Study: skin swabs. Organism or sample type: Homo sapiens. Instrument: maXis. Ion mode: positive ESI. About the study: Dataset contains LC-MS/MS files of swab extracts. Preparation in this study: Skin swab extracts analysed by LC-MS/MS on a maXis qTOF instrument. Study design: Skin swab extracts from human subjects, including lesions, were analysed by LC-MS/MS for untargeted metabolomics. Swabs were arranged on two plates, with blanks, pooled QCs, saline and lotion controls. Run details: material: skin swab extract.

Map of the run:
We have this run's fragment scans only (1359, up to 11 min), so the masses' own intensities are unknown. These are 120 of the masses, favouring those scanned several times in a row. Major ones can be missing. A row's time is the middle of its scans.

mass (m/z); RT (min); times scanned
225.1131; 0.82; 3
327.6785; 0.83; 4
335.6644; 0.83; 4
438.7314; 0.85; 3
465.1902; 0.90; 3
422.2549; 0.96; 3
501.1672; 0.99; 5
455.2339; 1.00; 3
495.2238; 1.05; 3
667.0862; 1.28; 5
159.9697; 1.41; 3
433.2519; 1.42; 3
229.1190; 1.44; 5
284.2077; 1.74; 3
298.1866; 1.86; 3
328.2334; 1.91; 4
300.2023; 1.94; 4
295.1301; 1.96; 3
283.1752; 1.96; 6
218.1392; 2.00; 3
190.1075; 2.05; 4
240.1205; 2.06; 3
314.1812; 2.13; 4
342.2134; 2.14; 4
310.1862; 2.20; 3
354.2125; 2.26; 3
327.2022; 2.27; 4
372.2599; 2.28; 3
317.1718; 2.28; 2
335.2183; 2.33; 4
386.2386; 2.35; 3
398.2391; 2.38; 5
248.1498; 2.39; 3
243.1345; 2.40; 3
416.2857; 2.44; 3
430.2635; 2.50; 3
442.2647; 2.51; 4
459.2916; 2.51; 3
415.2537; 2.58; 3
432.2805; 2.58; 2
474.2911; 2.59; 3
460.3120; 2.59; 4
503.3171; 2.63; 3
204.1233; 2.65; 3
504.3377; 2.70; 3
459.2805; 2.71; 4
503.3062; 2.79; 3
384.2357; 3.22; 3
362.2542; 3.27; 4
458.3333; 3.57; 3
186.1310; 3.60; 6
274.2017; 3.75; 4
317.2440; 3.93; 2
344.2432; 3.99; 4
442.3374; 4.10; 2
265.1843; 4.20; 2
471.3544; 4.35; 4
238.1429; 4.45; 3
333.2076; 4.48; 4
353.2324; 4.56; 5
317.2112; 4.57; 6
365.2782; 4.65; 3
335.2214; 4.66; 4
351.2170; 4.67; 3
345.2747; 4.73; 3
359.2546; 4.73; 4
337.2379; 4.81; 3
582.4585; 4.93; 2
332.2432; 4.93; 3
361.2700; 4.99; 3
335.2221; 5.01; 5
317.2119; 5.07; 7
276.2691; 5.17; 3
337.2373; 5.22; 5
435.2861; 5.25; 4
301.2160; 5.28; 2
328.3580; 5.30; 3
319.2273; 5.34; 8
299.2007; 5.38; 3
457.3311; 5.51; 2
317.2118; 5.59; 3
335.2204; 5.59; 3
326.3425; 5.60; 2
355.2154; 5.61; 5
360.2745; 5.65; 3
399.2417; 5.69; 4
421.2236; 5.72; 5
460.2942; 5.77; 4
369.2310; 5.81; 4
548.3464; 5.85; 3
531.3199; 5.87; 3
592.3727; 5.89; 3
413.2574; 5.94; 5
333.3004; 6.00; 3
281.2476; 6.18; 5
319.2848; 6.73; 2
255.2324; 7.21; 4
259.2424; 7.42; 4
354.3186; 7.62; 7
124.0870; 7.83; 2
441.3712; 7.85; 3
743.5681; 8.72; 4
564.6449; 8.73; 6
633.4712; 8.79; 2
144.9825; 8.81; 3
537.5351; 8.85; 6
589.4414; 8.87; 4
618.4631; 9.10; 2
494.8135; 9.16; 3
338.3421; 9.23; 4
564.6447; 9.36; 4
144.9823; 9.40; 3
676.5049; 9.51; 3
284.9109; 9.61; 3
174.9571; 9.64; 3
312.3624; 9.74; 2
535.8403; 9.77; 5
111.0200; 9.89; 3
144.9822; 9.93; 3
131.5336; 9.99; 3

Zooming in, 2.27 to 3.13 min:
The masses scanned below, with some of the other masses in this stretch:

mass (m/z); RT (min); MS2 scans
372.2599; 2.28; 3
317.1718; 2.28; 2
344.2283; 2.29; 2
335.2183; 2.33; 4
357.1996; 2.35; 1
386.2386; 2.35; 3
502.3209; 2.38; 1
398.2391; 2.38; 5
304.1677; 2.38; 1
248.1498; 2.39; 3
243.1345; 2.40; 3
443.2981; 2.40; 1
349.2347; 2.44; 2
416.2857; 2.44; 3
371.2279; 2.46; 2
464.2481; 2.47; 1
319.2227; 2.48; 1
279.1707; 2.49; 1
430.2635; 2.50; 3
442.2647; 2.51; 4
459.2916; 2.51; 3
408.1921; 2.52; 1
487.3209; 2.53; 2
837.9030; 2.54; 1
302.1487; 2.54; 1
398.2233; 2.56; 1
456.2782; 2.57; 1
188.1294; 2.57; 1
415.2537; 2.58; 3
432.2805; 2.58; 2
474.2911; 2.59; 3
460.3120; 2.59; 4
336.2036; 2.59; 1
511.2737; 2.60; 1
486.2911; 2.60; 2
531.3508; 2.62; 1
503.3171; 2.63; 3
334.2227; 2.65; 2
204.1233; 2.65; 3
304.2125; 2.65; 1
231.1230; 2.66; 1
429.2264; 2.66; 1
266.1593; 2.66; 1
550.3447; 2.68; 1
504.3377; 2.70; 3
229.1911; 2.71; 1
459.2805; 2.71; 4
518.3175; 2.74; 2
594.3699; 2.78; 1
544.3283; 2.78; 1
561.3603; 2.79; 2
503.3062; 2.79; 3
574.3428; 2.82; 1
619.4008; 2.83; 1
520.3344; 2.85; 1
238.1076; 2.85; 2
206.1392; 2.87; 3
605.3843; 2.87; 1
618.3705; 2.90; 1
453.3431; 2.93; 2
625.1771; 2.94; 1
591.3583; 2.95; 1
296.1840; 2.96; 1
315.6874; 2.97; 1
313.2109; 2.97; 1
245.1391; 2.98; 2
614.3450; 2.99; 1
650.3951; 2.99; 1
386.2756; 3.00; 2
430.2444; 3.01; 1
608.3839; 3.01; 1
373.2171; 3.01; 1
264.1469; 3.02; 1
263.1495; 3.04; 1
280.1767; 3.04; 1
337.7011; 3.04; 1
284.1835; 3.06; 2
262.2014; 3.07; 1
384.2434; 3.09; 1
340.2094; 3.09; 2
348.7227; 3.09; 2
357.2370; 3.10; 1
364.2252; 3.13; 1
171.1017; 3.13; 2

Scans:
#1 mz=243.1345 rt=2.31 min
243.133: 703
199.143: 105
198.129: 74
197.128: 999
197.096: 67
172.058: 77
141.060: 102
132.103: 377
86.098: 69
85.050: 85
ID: [M+H]+ of C11H18N2O4; a weak lead is Pyroglutamylleucine, CC(C)CC(NC(=O)C1CCC(=O)N1)C(=O)O or something close to it. Likely class: Carboxylic acids and derivatives.
Chance of each structure for C11H18N2O4 [M+H]+:
Pyroglutamylleucine, CC(C)CC(NC(=O)C1CCC(=O)N1)C(=O)O, p=43%
PyroglutamylIsoleucine, CCC(C)C(NC(=O)C1CCC(=O)N1)C(=O)O, p=9%
none of these, p=48%
Assigned peaks:
m/z 86.098 C5H12N+
m/z 132.103 C6H14NO2+
m/z 197.128 C10H17N2O2+ (CH2O2 lost)
m/z 199.143 C10H19N2O2+ (CO2 lost)
m/z 243.133 C11H19N2O4+ precursor

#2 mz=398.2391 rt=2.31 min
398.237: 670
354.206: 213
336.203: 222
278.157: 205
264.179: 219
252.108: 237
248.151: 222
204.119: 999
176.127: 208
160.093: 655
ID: Ion formula probably C17H36NO9+. This scan alone may not settle the call.

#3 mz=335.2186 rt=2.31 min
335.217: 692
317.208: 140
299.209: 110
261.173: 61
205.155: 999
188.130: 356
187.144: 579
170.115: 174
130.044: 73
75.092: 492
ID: Tentatively CC(C)(CO)C(O)C(=O)NCCCNC(=O)C(O)C(C)(C)CO (C15H30N2O6, [M+H]+).
Chance of each structure for C15H30N2O6 [M+H]+:
CC(C)(CO)C(O)C(=O)NCCCNC(=O)C(O)C(C)(C)CO, p=66%
CC(C)(CO)CC(=O)NCC(O)CNC(=O)C(O)C(C)(C)CO, p=6%
none of these, p=28%
Assigned peaks:
m/z 75.092 C3H11N2+
m/z 170.115 C9H16NO2+
m/z 187.144 C9H19N2O2+
m/z 188.130 C9H18NO3+
m/z 205.155 C9H21N2O3+
m/z 317.208 C15H29N2O5+ (H2O lost)
m/z 335.217 C15H31N2O6+ precursor

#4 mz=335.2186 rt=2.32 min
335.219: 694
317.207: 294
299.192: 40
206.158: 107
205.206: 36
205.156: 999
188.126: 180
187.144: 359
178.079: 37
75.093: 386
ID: Tentatively CC(C)(CO)C(O)C(=O)NCCCNC(=O)C(O)C(C)(C)CO (C15H30N2O6, [M+H]+).
Chance of each structure for C15H30N2O6 [M+H]+:
CC(C)(CO)C(O)C(=O)NCCCNC(=O)C(O)C(C)(C)CO, p=67%
CC(C)(CO)CC(=O)NCC(O)CNC(=O)C(O)C(C)(C)CO, p=6%
none of these, p=27%
Assigned peaks:
m/z 75.093 C3H11N2+
m/z 187.144 C9H19N2O2+
m/z 188.126 C9H18NO3+
m/z 205.156 C9H21N2O3+
m/z 317.207 C15H29N2O5+ (H2O lost)
m/z 335.219 C15H31N2O6+ precursor

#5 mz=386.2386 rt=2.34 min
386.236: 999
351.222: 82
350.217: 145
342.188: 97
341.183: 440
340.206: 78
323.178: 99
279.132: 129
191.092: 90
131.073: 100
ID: Mass differences fit 2 H2O to 350.217, C2H7N to 341.183. No formula scored well. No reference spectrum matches.

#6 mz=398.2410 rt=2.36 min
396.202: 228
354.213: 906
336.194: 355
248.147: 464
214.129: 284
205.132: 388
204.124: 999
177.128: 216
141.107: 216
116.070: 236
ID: Likely formula C17H35NO9 ([M+H]+, ion C17H36NO9+). This scan alone may not settle the call.
Assigned peaks:
m/z 116.070 C5H10NO2+
m/z 177.128 C12H17O+
m/z 204.124 C9H18NO4+
m/z 248.147 C11H22NO5+
m/z 354.213 C15H32NO8+ (C2H4O lost)

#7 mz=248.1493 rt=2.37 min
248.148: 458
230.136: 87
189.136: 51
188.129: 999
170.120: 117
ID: Likely formula C11H21NO5 ([M+H]+, ion C11H22NO5+).
Chance of each structure for C11H21NO5 [M+H]+:
3-[(2,4-dihydroxy-3,3-dimethylbutanoyl)amino]propyl acetate, CC(=O)OCCCNC(=O)C(O)C(C)(C)CO, p=16%
CC(=O)OCC(C)(C)C(O)C(=O)NCCCO (in silico), p=4%
none of these, p=80%
Assigned peaks:
m/z 188.129 C9H18NO3+ (C2H4O2 lost)
m/z 230.136 C11H20NO4+ (H2O lost)
m/z 248.148 C11H22NO5+ precursor

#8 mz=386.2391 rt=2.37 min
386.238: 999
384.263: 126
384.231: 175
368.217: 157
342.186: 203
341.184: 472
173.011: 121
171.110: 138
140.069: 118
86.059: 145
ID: Ion formula probably C20H33N3NaO3+. This scan alone may not settle the call.
Assigned peaks:
m/z 86.059 C4H8NO+
m/z 171.110 C6H16N2NaO2+
m/z 341.184 C18H26N2NaO3+ (C2H7N lost)

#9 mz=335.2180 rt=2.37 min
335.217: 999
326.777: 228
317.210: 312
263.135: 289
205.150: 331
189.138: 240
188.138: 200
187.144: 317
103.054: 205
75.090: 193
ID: Ion formula probably C15H31N2O6+. This scan alone may not settle the call.

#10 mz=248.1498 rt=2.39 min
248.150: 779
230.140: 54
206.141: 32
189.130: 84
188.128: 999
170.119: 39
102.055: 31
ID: Composition C11H22NO5+; not identified further.
Assigned peaks:
m/z 188.128 C9H18NO3+ (C2H4O2 lost)
m/z 230.140 C11H20NO4+ (H2O lost)
m/z 248.150 C11H22NO5+ precursor

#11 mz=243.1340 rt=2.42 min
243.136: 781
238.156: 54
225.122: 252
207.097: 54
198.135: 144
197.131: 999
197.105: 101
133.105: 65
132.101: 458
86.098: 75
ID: Composition C11H19N2O4+; not identified further. Likely class: Carboxylic acids and derivatives.
Assigned peaks:
m/z 86.098 C5H12N+
m/z 132.101 C6H14NO2+
m/z 197.131 C10H17N2O2+ (CH2O2 lost)
m/z 225.122 C11H17N2O3+ (H2O lost)
m/z 243.136 C11H19N2O4+ precursor

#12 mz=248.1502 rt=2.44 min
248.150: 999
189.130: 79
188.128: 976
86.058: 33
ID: Likely formula C11H21NO5 ([M+H]+, ion C11H22NO5+).
Chance of each structure for C11H21NO5 [M+H]+:
3-[(2,4-dihydroxy-3,3-dimethylbutanoyl)amino]propyl acetate, CC(=O)OCCCNC(=O)C(O)C(C)(C)CO, p=16%
CC(=O)OCC(C)(C)C(O)C(=O)NCCCO (in silico), p=4%
none of these, p=80%
Assigned peaks:
m/z 188.128 C9H18NO3+ (C2H4O2 lost)
m/z 248.150 C11H22NO5+ precursor

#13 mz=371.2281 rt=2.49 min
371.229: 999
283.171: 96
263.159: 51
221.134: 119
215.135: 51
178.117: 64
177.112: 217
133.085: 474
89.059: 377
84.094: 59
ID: Composition C16H35O9+; not identified further.
Assigned peaks:
m/z 89.059 C4H9O2+
m/z 133.085 C6H13O3+
m/z 177.112 C8H17O4+
m/z 371.229 C16H35O9+ precursor

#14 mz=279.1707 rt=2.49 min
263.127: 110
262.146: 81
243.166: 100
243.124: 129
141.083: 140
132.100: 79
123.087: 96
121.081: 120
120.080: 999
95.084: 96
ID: Likely formula C15H22N2O3 ([M+H]+, ion C15H23N2O3+). Likely class: Carboxylic acids and derivatives.
Assigned peaks:
m/z 95.084 C7H11+
m/z 120.080 C8H10N+
m/z 132.100 C6H14NO2+
m/z 262.146 C15H20NO3+ (NH3 lost)

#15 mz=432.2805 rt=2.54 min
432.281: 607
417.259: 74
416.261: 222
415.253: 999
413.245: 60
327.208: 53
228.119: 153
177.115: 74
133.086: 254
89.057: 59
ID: Composition C18H42NO10+; not identified further. This ion alone may not settle the call.
Assigned peaks:
m/z 133.086 C6H13O3+
m/z 415.253 C18H39O10+ (NH3 lost)
m/z 432.281 C18H42NO10+ precursor

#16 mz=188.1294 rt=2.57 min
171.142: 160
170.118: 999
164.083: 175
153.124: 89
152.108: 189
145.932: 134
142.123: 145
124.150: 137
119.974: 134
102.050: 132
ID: Likely formula C9H17NO3 ([M+H]+, ion C9H18NO3+).
Assigned peaks:
m/z 142.123 C8H16NO+ (CH2O2 lost)
m/z 152.108 C9H14NO+ (2 H2O lost)
m/z 170.118 C9H16NO2+ (H2O lost)

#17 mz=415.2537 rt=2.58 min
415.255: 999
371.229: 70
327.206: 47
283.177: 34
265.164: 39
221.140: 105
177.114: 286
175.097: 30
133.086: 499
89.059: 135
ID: Level 3: C18H38O10 | [M+H]+ | Nonaethylene glycol or isomer | OCCOCCOCCOCCOCCOCCOCCOCCOCCO.
Assigned peaks:
m/z 89.059 C4H9O2+
m/z 133.086 C6H13O3+
m/z 175.097 C8H15O4+
m/z 177.114 C8H17O4+
m/z 221.140 C10H21O5+
m/z 265.164 C12H25O6+
m/z 283.177 C12H27O7+
m/z 371.229 C16H35O9+ (C2H4O lost)
m/z 415.255 C18H39O10+ precursor

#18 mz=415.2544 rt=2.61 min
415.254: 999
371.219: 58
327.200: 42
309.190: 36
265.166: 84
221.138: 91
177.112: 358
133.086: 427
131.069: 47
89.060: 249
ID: Tentative: Nonaethylene glycol (C18H38O10, [M+H]+), OCCOCCOCCOCCOCCOCCOCCOCCOCCO, or a close isomer. Compound class: Organic oxygen compounds / Organooxygen compounds.
Assigned peaks:
m/z 89.060 C4H9O2+
m/z 131.069 C6H11O3+
m/z 133.086 C6H13O3+
m/z 177.112 C8H17O4+
m/z 221.138 C10H21O5+
m/z 265.166 C12H25O6+
m/z 309.190 C14H29O7+
m/z 327.200 C14H31O8+ (C4H8O2 lost)
m/z 415.254 C18H39O10+ precursor

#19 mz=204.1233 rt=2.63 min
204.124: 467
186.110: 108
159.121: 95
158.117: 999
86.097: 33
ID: Composition C9H18NO4+; not identified further. Likely class: Carboxylic acids and derivatives.
Assigned peaks:
m/z 158.117 C8H16NO2+ (CH2O2 lost)
m/z 186.110 C9H16NO3+ (H2O lost)
m/z 204.124 C9H18NO4+ precursor

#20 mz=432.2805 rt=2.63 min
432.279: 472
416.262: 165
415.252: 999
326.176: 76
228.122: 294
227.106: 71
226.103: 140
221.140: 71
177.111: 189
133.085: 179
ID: Elutes with scan 17, and the two masses fit one molecule, C18H38O10, as [M+H]+ there and [M+NH4]+ here. So this ion is probably C18H42NO10+.
Assigned peaks:
m/z 133.085 C6H13O3+
m/z 177.111 C8H17O4+
m/z 221.140 C10H21O5+
m/z 227.106 C15H15O2+
m/z 228.122 C11H18NO4+
m/z 415.252 C18H39O10+ (NH3 lost)
m/z 432.279 C18H42NO10+ precursor

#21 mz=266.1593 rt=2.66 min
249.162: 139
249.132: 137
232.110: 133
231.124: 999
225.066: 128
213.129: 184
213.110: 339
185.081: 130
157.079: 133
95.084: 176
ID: Mass differences fit NH3 to 249.132, H2O + NH3 to 231.124. Candidate ion formulas, none certain: C11H24NO6+ 0.54. Under C11H24NO6+: assigned product ions: 249.132 C11H21O6+, 231.124 C11H19O5+, 213.110 C11H17O4+, 185.081 C9H13O4+, 95.084 C7H11+. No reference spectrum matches.

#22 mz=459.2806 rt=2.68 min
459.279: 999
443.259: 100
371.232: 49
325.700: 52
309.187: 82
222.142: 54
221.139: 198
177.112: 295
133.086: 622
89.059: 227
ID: Tentative: decaethylene glycol (C20H42O11, [M+H]+), O(CCOCCOCCOCCOCCO)CCOCCOCCOCCOCCO, or a close isomer.
Assigned peaks:
m/z 89.059 C4H9O2+
m/z 133.086 C6H13O3+
m/z 177.112 C8H17O4+
m/z 221.139 C10H21O5+
m/z 309.187 C14H29O7+
m/z 459.279 C20H43O11+ precursor

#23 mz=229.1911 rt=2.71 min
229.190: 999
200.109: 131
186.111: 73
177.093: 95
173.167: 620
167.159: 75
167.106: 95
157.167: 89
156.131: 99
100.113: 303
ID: Low-mass fragments fit 100.113 C6H14N+. No formula scored well. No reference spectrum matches.

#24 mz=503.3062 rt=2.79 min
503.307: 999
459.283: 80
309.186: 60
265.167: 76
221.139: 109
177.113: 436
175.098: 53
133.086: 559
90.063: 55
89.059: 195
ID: [M+H]+ of C22H46O12. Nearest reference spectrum undecaethylene glycol, C(COCCOCCOCCO)OCCOCCOCCOCCOCCOCCOCCO; the fit is partial, so an isomer is as likely. Compound class: Organic oxygen compounds / Organooxygen compounds.
Assigned peaks:
m/z 89.059 C4H9O2+
m/z 133.086 C6H13O3+
m/z 175.098 C8H15O4+
m/z 177.113 C8H17O4+
m/z 221.139 C10H21O5+
m/z 265.167 C12H25O6+
m/z 459.283 C20H43O11+ (C2H4O lost)
m/z 503.307 C22H47O12+ precursor

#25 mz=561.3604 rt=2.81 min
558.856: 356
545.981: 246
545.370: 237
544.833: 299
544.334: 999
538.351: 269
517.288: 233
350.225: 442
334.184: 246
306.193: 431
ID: Ion formula probably C24H53N2O12+. This scan alone may not settle the call.

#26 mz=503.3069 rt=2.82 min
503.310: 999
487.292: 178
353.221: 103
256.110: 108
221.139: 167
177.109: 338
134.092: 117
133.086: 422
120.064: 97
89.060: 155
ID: Low-mass fragments fit 120.064 C4H10NO3+, 89.060 C4H9O2+. Commonly read as 89.060 (polyethylene glycol unit), though other structures fit. No formula scored well. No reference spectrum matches.

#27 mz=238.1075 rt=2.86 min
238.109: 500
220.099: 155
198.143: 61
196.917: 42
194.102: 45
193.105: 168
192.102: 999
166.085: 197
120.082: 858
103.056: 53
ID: Tentatively N-lactoyl-phenylalanine, CC(O)C(=O)NC(Cc1ccccc1)C(=O)O (C12H15NO4, [M+H]+). Likely class: Carboxylic acids and derivatives.
Chance of each structure for C12H15NO4 [M+H]+:
N-lactoyl-phenylalanine, CC(O)C(=O)NC(Cc1ccccc1)C(=O)O, p=60%
3-hydroxypropionyl phenylalanine, O=C(CCO)NC(Cc1ccccc1)C(=O)O, p=7%
none of these, p=33%
Assigned peaks:
m/z 103.056 C8H7+
m/z 120.082 C8H10N+
m/z 166.085 C9H12NO2+ (C3H4O2 lost)
m/z 192.102 C11H14NO2+ (CH2O2 lost)
m/z 220.099 C12H14NO3+ (H2O lost)
m/z 238.109 C12H16NO4+ precursor

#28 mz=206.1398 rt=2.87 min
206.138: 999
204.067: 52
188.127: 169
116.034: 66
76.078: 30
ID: [M+H]+ of C9H19NO4; probably Dexpanthenol, CC(C)(CO)C(O)C(=O)NCCCO or a near isomer.
Chance of each structure for C9H19NO4 [M+H]+:
Dexpanthenol, CC(C)(CO)C(O)C(=O)NCCCO, p=49%
2-(hydroxymethyl)-6-propylpiperidine-3,4,5-triol, CCCC1NC(CO)C(O)C(O)C1O, p=4%
none of these, p=47%
Assigned peaks:
m/z 188.127 C9H18NO3+ (H2O lost)
m/z 206.138 C9H20NO4+ precursor

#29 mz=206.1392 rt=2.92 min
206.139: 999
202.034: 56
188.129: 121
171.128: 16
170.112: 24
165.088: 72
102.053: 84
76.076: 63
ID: [M+H]+ of C9H19NO4; probably Dexpanthenol, CC(C)(CO)C(O)C(=O)NCCCO or a near isomer.
Chance of each structure for C9H19NO4 [M+H]+:
Dexpanthenol, CC(C)(CO)C(O)C(=O)NCCCO, p=36%
CC(O)CNC(=O)C(O)C(C)(C)CO (in silico), p=4%
none of these, p=60%
Assigned peaks:
m/z 76.076 C3H10NO+
m/z 102.053 C4H8NO2+
m/z 188.129 C9H18NO3+ (H2O lost)
m/z 206.139 C9H20NO4+ precursor

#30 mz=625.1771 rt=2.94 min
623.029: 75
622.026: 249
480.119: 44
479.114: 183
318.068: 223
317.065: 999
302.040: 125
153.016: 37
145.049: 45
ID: Composition C28H33O16+; not identified further.
Assigned peaks:
m/z 145.049 C6H9O4+
m/z 317.065 C16H13O7+
m/z 479.114 C22H23O12+

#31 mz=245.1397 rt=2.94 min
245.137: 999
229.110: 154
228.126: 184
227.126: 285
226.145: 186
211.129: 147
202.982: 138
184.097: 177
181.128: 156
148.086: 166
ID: Ion formula probably C12H21O5+. This scan alone may not settle the call. Some main peaks are unassigned, so the spectrum may be mixed.

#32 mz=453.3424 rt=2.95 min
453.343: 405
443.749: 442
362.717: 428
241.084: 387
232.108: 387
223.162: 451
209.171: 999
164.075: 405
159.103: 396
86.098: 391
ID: Ion formula probably C24H45N4O4+. This scan alone may not settle the call. Some main peaks are unassigned, so the spectrum may be mixed.

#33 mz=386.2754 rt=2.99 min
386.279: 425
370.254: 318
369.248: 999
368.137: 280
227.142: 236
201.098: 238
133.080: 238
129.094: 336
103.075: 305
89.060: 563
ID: Mass differences fit NH3 to 369.248. Low-mass fragments fit 89.060 C4H9O2+. Commonly read as 89.060 (polyethylene glycol unit), though other structures fit. No formula scored well. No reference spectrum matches.

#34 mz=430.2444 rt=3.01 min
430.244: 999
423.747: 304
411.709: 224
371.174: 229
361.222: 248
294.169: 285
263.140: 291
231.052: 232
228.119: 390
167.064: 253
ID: Mass differences fit C3H9N to 371.174. No formula scored well. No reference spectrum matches.

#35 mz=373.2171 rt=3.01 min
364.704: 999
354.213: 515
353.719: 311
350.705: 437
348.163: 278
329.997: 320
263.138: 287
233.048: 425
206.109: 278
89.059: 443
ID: Low-mass fragments fit 89.059 C4H9O2+. Commonly read as 89.059 (polyethylene glycol unit), though other structures fit. No formula scored well. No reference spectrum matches.

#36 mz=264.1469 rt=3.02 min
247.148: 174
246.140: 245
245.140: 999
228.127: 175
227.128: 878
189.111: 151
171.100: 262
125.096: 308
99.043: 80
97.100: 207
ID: Mass differences fit 2 H2O to 228.127. Low-mass fragments fit 97.100 C7H13+. No formula scored well. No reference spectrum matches.

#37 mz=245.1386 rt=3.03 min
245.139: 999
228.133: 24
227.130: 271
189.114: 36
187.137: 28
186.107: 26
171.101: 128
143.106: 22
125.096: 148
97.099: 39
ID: Composition C12H21O5+; not identified further.
Assigned peaks:
m/z 97.099 C7H13+
m/z 125.096 C8H13O+
m/z 143.106 C8H15O2+
m/z 171.101 C9H15O3+ (C3H6O2 lost)
m/z 227.130 C12H19O4+ (H2O lost)
m/z 245.139 C12H21O5+ precursor

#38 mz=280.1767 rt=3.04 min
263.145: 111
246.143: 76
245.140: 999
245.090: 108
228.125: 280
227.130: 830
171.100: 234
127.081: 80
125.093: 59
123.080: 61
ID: Composition C12H26NO6+; not identified further. Likely class: Hydroxy acids and derivatives.
Assigned peaks:
m/z 123.080 C8H11O+
m/z 171.100 C9H15O3+
m/z 227.130 C12H19O4+ (2 H2O + NH3 lost)
m/z 228.125 C11H18NO4+
m/z 245.140 C12H21O5+ (H2O + NH3 lost)

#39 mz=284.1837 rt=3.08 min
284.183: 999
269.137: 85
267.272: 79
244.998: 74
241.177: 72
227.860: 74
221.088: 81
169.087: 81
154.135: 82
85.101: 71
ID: Ion formula probably C13H27NNaO4+. This ion alone may not settle the call.

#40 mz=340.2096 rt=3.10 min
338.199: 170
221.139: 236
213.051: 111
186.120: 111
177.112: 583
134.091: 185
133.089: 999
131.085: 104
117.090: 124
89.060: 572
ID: Low-mass fragments fit 89.060 C4H9O2+. Commonly read as 89.060 (polyethylene glycol unit), though other structures fit. Candidate ion formulas, none certain: C18H30NO5+ 0.28. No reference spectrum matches.

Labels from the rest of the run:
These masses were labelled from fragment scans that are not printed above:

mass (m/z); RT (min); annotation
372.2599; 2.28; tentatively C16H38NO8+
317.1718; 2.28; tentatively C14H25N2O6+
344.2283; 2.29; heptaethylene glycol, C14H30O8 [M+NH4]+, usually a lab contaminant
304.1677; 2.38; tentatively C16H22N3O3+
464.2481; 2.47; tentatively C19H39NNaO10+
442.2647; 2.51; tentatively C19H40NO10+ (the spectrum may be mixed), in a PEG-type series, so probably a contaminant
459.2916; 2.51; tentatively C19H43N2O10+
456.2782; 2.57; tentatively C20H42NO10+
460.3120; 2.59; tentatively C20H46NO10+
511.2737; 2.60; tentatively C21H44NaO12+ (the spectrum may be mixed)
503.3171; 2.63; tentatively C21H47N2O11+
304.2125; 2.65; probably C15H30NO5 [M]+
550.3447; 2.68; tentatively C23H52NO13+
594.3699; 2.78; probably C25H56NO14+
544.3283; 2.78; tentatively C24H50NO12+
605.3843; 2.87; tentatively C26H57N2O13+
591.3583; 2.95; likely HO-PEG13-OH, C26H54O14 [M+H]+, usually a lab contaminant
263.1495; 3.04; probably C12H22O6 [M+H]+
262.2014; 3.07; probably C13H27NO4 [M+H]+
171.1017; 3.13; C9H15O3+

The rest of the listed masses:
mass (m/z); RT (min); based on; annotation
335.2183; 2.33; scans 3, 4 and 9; tentatively CC(C)(CO)C(O)C(=O)NCCCNC(=O)C(O)C(C)(C)CO, C15H30N2O6 [M+H]+
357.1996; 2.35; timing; probably [M+Na]+ of the molecule that gives 335.2183 (tentatively CC(C)(CO)C(O)C(=O)NCCCNC(=O)C(O)C(C)(C)CO)
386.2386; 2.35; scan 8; tentatively C20H33N3NaO3+
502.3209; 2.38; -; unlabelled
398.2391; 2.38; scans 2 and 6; probably C17H35NO9 [M+H]+, in a PEG-type series, so probably a contaminant
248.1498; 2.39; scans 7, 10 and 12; probably C11H21NO5 [M+H]+
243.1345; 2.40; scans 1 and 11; tentatively Pyroglutamylleucine or an isomer, C11H18N2O4 [M+H]+
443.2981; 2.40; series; likely a PEG-type polymer or detergent, in a series with steps of C2H4O
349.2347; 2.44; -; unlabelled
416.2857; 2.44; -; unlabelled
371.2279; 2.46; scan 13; C16H35O9+, in a PEG-type series, so probably a contaminant
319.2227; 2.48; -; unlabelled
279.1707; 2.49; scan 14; probably C15H22N2O3 [M+H]+
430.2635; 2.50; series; likely a PEG-type polymer or detergent, in a series with steps of C2H4O
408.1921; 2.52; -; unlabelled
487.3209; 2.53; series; likely a PEG-type polymer or detergent, in a series with steps of C2H4O
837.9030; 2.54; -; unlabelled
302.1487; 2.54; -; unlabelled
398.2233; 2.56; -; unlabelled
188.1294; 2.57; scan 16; probably C9H17NO3 [M+H]+
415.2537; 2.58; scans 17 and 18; tentatively Nonaethylene glycol or an isomer, C18H38O10 [M+H]+, usually a lab contaminant
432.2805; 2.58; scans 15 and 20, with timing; probably [M+NH4]+ of the molecule that gives 415.2537 (tentatively Nonaethylene glycol or an isomer), usually a lab contaminant
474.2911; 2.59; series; likely a PEG-type polymer or detergent, in a series with steps of C2H4O
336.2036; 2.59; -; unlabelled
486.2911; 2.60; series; likely a PEG-type polymer or detergent, in a series with steps of C2H4O
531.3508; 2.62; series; likely a PEG-type polymer or detergent, in a series with steps of C2H4O
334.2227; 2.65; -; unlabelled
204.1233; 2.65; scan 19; C9H18NO4+
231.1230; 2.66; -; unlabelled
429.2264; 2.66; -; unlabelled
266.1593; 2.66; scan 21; unlabelled
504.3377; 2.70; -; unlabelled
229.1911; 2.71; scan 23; unlabelled
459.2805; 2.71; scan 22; tentatively decaethylene glycol or an isomer, C20H42O11 [M+H]+, usually a lab contaminant
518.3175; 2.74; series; likely a PEG-type polymer or detergent, in a series with steps of C2H4O
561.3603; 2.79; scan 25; tentatively C24H53N2O12+
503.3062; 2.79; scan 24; tentatively undecaethylene glycol or an isomer, C22H46O12 [M+H]+, usually a lab contaminant
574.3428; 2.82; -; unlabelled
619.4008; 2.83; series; likely a PEG-type polymer or detergent, in a series with steps of C2H4O
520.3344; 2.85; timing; probably [M+NH4]+ of the molecule that gives 503.3062 (tentatively undecaethylene glycol or an isomer), usually a lab contaminant
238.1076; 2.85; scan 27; tentatively N-lactoyl-phenylalanine, C12H15NO4 [M+H]+
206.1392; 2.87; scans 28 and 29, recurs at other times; likely Dexpanthenol or an isomer, C9H19NO4 [M+H]+ (perhaps background, or a peak's tail)
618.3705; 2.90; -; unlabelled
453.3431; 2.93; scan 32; tentatively C24H45N4O4+ (the spectrum may be mixed)
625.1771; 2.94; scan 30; C28H33O16+
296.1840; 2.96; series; likely a PEG-type polymer or detergent, in a series with steps of C2H4O
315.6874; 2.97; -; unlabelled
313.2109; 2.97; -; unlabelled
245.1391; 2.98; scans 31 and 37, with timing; probably [M+H-H2O]+ of the molecule that gives 263.1495 (C12H22O6)
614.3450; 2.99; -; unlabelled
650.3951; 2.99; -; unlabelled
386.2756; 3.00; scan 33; unlabelled
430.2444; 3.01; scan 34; unlabelled
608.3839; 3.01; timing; probably [M+NH4]+ of the molecule that gives 591.3583 (likely HO-PEG13-OH), usually a lab contaminant
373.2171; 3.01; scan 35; unlabelled
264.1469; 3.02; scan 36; unlabelled
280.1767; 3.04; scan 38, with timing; probably [M+NH4]+ of the molecule that gives 263.1495 (C12H22O6)
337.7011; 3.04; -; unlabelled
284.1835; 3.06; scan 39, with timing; probably [M+Na]+ of the molecule that gives 262.2014 (C13H27NO4)
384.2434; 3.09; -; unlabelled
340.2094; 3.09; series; likely a PEG-type polymer or detergent, in a series with steps of C2H4O
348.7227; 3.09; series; likely a PEG-type polymer or detergent, in a series with steps of C2H4O
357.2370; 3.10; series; likely a PEG-type polymer or detergent, in a series with steps of C2H4O
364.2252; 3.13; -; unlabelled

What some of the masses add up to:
- At 2.33 min, 2 masses probably come from one molecule, tentatively CC(C)(CO)C(O)C(=O)NCCCNC(=O)C(O)C(C)(C)CO (C15H30N2O6): 335.2183 [M+H]+ and 357.1996 [M+Na]+.
- At 2.58 min, 2 masses probably come from one molecule, tentatively Nonaethylene glycol or an isomer (C18H38O10), usually a lab contaminant: 415.2537 [M+H]+ and 432.2805 [M+NH4]+.
- At 2.79 min, 2 masses probably come from one molecule, tentatively undecaethylene glycol or an isomer (C22H46O12), usually a lab contaminant: 503.3062 [M+H]+ and 520.3344 [M+NH4]+.
- At 2.95 min, 2 masses probably come from one molecule, likely HO-PEG13-OH (C26H54O14), usually a lab contaminant: 591.3583 [M+H]+ and 608.3839 [M+NH4]+.
- At 3.04 min, 3 masses probably come from one molecule, C12H22O6: 263.1495 [M+H]+, 280.1767 [M+NH4]+ and 245.1391 [M+H-H2O]+.
- At 3.07 min, 2 masses probably come from one molecule, C13H27NO4: 262.2014 [M+H]+ and 284.1835 [M+Na]+.